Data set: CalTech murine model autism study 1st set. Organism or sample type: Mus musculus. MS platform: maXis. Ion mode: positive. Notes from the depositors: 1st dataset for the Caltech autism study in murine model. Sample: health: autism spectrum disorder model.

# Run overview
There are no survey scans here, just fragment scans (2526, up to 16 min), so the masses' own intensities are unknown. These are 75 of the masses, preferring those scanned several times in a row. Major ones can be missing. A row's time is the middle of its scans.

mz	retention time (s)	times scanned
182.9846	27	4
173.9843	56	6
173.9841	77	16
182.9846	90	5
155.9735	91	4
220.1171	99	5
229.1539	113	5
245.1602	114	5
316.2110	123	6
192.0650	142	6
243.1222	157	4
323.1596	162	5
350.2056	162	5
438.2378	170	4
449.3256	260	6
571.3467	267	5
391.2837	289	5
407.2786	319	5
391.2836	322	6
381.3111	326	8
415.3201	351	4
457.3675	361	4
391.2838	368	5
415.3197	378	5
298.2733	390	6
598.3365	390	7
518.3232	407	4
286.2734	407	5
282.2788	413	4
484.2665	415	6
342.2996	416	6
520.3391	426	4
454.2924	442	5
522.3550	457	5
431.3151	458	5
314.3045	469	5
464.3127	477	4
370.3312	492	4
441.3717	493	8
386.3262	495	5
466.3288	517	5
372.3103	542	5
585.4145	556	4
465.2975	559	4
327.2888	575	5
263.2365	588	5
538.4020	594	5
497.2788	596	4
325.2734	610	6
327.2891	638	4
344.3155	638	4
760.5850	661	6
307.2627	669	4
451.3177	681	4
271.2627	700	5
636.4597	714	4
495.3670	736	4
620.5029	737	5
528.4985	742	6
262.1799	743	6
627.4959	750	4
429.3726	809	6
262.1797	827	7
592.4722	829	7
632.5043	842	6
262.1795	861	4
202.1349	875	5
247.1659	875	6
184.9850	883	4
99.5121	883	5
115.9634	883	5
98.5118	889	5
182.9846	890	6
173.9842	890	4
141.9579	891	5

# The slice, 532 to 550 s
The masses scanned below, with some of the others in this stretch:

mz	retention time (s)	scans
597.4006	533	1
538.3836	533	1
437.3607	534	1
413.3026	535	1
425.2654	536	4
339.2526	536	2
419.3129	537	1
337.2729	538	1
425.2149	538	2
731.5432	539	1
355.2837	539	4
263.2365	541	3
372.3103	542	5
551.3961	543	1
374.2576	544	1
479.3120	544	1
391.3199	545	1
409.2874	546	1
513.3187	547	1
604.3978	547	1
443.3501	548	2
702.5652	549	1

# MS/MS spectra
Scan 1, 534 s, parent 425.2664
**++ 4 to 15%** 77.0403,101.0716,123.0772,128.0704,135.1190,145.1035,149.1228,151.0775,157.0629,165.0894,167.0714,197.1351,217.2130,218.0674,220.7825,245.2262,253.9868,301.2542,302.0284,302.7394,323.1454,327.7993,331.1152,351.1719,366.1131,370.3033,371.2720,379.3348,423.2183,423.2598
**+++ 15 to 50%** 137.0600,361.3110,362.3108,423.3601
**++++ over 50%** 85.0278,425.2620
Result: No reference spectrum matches. Formula: undetermined. Small ions: 137.0600 C8H9O2+, 128.0704 C6H10NO2+, 101.0716 C4H9N2O+, 85.0278 C4H5O2+.

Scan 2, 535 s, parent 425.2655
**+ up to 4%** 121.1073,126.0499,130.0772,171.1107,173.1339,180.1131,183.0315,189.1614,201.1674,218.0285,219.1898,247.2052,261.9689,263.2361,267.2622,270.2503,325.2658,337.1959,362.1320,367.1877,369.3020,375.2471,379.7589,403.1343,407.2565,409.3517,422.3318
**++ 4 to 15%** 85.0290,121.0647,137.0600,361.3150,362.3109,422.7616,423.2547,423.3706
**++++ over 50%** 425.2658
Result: Best ion formula, uncertain: C25H38NaO4+. This ion alone may not settle the call.

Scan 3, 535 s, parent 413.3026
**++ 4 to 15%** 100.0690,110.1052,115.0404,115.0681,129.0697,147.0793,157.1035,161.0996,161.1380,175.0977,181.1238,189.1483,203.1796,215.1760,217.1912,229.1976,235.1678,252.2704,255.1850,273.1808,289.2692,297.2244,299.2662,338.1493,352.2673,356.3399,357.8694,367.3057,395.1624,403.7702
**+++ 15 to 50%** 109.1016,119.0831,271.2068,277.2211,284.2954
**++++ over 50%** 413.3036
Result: Best ion formula, uncertain: C27H41O3+. This spectrum alone may not be enough to confirm it.

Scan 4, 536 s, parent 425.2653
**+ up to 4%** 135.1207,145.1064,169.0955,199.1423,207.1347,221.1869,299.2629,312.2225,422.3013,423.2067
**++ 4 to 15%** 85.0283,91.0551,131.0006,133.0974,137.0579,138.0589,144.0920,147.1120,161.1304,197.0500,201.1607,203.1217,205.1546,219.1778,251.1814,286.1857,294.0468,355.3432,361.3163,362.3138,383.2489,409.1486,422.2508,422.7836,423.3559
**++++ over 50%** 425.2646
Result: The ion is C25H38NaO4+. This ion alone may not settle the call.

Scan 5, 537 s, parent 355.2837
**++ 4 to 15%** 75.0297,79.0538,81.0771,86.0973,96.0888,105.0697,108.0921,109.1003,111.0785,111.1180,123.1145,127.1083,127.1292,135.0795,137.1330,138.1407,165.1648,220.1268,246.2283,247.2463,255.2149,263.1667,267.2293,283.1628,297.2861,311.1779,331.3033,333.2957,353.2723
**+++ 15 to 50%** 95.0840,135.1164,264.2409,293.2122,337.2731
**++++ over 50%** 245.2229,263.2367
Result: Probably MG 18:2, C21H38O4, as [M+H]+. (p = 0.89).
Peaks: 79.0538 C6H7+; 105.0697 C8H9+; 109.1003 C8H13+; 135.0795 C9H11O+; 135.1164 C10H15+; 137.1330 C10H17+; 263.2367 C18H31O+ loss of C3H8O3; 337.2731 C21H37O3+ loss of H2O

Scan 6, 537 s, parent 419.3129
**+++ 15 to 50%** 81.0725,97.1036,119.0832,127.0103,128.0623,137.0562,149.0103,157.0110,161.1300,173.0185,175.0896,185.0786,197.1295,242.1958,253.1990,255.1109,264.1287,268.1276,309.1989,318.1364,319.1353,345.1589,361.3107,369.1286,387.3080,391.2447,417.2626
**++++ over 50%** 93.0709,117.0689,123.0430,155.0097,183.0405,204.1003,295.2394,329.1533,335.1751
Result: Best ion formula, uncertain: C24H44NaO4+. This ion alone may not settle the call.

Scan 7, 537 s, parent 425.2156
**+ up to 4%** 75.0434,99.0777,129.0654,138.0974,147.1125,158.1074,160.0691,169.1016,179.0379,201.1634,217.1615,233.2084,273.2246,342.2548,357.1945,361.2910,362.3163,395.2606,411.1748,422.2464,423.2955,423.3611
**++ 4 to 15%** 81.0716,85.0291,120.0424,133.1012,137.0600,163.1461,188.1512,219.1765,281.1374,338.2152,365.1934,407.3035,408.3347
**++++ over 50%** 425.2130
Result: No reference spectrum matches. Formula: undetermined. Precursor loses C2H4O2 to 365.1934. Small ions: 169.1016 C13H13+, 147.1125 C6H15N2O2+, 137.0600 C8H9O2+, 133.1012 C10H13+, 129.0654 C5H9N2O2+, 85.0291 C4H5O2+, 75.0434 C3H7O2+.

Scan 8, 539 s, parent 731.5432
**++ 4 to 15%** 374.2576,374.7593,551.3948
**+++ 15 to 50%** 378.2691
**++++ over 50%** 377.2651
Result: Comes out with scan 5, and together they fit one molecule, C21H38O4, as [M+H]+ there and [2M+Na]+ here. So this ion is probably C42H76NaO8+.
Peaks: 377.2651 C21H38NaO4+; 551.3948 C32H55O7+

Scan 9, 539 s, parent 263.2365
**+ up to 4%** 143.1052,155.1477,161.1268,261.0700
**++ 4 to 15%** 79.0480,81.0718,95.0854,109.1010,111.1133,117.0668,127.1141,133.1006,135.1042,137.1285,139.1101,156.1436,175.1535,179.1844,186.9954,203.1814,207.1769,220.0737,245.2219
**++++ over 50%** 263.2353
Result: The ion is C18H31O+. Possibly formed in the source.

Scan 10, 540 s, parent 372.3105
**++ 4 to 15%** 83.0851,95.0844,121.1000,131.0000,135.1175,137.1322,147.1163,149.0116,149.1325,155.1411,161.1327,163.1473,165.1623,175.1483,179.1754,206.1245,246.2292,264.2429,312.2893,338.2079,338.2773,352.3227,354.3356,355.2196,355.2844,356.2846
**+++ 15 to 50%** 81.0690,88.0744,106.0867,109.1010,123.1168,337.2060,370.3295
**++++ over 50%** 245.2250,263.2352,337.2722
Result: Appears at about the same time as scan 5, and together they fit one molecule, C21H38O4, as [M+H]+ there and [M+NH4]+ here. That would make the ion C21H42NO4+.
Peaks: 81.0690 C6H9+; 83.0851 C6H11+; 95.0844 C7H11+; 109.1010 C8H13+; 121.1000 C9H13+; 123.1168 C9H15+; 137.1322 C10H17+; 147.1163 C11H15+; 149.1325 C11H17+; 161.1327 C12H17+; 163.1473 C12H19+; 175.1483 C13H19+; 245.2250 C18H29+; 263.2352 C18H31O+; 312.2893 C19H38NO2+ loss of C2H4O2; 337.2722 C21H37O3+ loss of H2O + NH3; 355.2844 C21H39O4+ loss of NH3

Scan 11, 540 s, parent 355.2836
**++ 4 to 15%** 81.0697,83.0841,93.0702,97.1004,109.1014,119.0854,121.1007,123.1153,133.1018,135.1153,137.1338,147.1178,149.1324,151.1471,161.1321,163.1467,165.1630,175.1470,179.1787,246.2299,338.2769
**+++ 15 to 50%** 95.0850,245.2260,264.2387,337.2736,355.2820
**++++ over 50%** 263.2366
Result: [M+H]+ of MG 18:2, C21H38O4; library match, given at the level the spectrum supports. Double-bond position and branching are not determined. Compound class: monoacylglycerol.
Peaks: 81.0697 C6H9+; 93.0702 C7H9+; 95.0850 C7H11+; 97.1004 C7H13+; 109.1014 C8H13+; 119.0854 C9H11+; 121.1007 C9H13+; 133.1018 C10H13+; 149.1324 C11H17+; 151.1471 C11H19+; 161.1321 C12H17+; 165.1630 C12H21+; 175.1470 C13H19+; 179.1787 C13H23+; 245.2260 C18H29+; 263.2366 C18H31O+ loss of C3H8O3; 337.2736 C21H37O3+ loss of H2O; 355.2820 precursor

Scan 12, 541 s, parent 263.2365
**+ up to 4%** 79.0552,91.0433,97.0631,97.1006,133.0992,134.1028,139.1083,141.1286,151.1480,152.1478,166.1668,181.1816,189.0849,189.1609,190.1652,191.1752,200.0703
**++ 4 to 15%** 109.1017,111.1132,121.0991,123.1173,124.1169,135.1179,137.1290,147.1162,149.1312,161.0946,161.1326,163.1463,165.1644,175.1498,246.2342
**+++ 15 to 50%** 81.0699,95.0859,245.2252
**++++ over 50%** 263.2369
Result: The ion is C18H31O+. Possibly formed in the source. (p = 1.00).
Peaks: 81.0699 C6H9+; 95.0859 C7H11+; 97.1006 C7H13+; 109.1017 C8H13+; 123.1173 C9H15+; 147.1162 C11H15+; 149.1312 C11H17+; 151.1480 C11H19+; 161.1326 C12H17+; 245.2252 C18H29+ loss of H2O; 246.2342 C18H30+•; 263.2369 precursor

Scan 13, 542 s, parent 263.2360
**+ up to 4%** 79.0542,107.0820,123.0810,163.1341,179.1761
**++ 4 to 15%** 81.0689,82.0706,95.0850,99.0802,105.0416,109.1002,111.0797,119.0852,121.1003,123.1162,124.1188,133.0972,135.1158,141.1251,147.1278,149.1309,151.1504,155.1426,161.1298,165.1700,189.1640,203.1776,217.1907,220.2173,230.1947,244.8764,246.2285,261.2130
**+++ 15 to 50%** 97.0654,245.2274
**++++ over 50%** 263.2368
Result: The ion is C18H31O+. Possibly formed in the source.

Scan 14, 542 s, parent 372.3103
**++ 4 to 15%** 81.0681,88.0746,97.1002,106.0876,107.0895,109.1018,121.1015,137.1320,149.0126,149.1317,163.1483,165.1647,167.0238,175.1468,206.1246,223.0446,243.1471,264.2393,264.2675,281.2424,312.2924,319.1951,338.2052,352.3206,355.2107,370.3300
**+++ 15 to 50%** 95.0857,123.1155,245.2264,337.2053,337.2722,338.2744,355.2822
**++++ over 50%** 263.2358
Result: Elutes with scan 5, and the two masses fit one molecule, C21H38O4, as [M+H]+ there and [M+NH4]+ here. The ion is then C21H42NO4+.
Peaks: 95.0857 C7H11+; 97.1002 C7H13+; 109.1018 C8H13+; 121.1015 C9H13+; 137.1320 C10H17+; 149.1317 C11H17+; 163.1483 C12H19+; 175.1468 C13H19+; 245.2264 C18H29+; 263.2358 C18H31O+; 264.2675 C18H34N+; 337.2722 C21H37O3+ loss of H2O + NH3; 355.2822 C21H39O4+ loss of NH3

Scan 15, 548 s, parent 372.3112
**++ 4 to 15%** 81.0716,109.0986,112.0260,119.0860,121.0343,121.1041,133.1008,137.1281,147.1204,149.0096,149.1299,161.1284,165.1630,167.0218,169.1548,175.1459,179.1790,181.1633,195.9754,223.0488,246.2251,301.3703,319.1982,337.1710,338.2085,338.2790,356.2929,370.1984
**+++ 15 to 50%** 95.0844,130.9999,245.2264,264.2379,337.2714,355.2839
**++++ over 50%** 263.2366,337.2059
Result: Comes out with scan 5, and the two masses fit one molecule, C21H38O4, as [M+H]+ there and [M+NH4]+ here. The ion is then C21H42NO4+.
Peaks: 95.0844 C7H11+; 119.0860 C9H11+; 133.1008 C10H13+; 165.1630 C12H21+; 179.1790 C13H23+; 245.2264 C18H29+; 263.2366 C18H31O+; 337.2714 C21H37O3+ loss of H2O + NH3; 355.2839 C21H39O4+ loss of NH3

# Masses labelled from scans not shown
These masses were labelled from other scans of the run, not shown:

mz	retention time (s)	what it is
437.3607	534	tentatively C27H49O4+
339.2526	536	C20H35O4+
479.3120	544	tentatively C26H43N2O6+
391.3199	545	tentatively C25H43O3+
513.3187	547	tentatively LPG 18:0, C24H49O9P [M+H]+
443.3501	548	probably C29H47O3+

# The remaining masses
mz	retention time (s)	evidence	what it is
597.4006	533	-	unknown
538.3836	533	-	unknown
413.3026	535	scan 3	tentatively C27H41O3+
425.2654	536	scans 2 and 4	tentatively C25H38NaO4+
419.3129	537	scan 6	tentatively C24H44NaO4+
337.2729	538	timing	probably [M+H-H2O]+ of the molecule that gives 355.2837 (likely MG 18:2)
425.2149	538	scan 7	unknown
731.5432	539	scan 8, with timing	probably [2M+Na]+ of the molecule that gives 355.2837 (likely MG 18:2)
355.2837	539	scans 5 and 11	likely MG 18:2, C21H38O4 [M+H]+
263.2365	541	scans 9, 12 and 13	probably C18H31O+
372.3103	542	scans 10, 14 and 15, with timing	probably [M+NH4]+ of the molecule that gives 355.2837 (likely MG 18:2)
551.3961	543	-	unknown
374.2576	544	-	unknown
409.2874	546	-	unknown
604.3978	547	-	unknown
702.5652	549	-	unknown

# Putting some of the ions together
- At 539 s, 4 masses probably come from one molecule, likely MG 18:2 (C21H38O4): 355.2837 [M+H]+, 372.3103 [M+NH4]+, 337.2729 [M+H-H2O]+ and 731.5432 [2M+Na]+.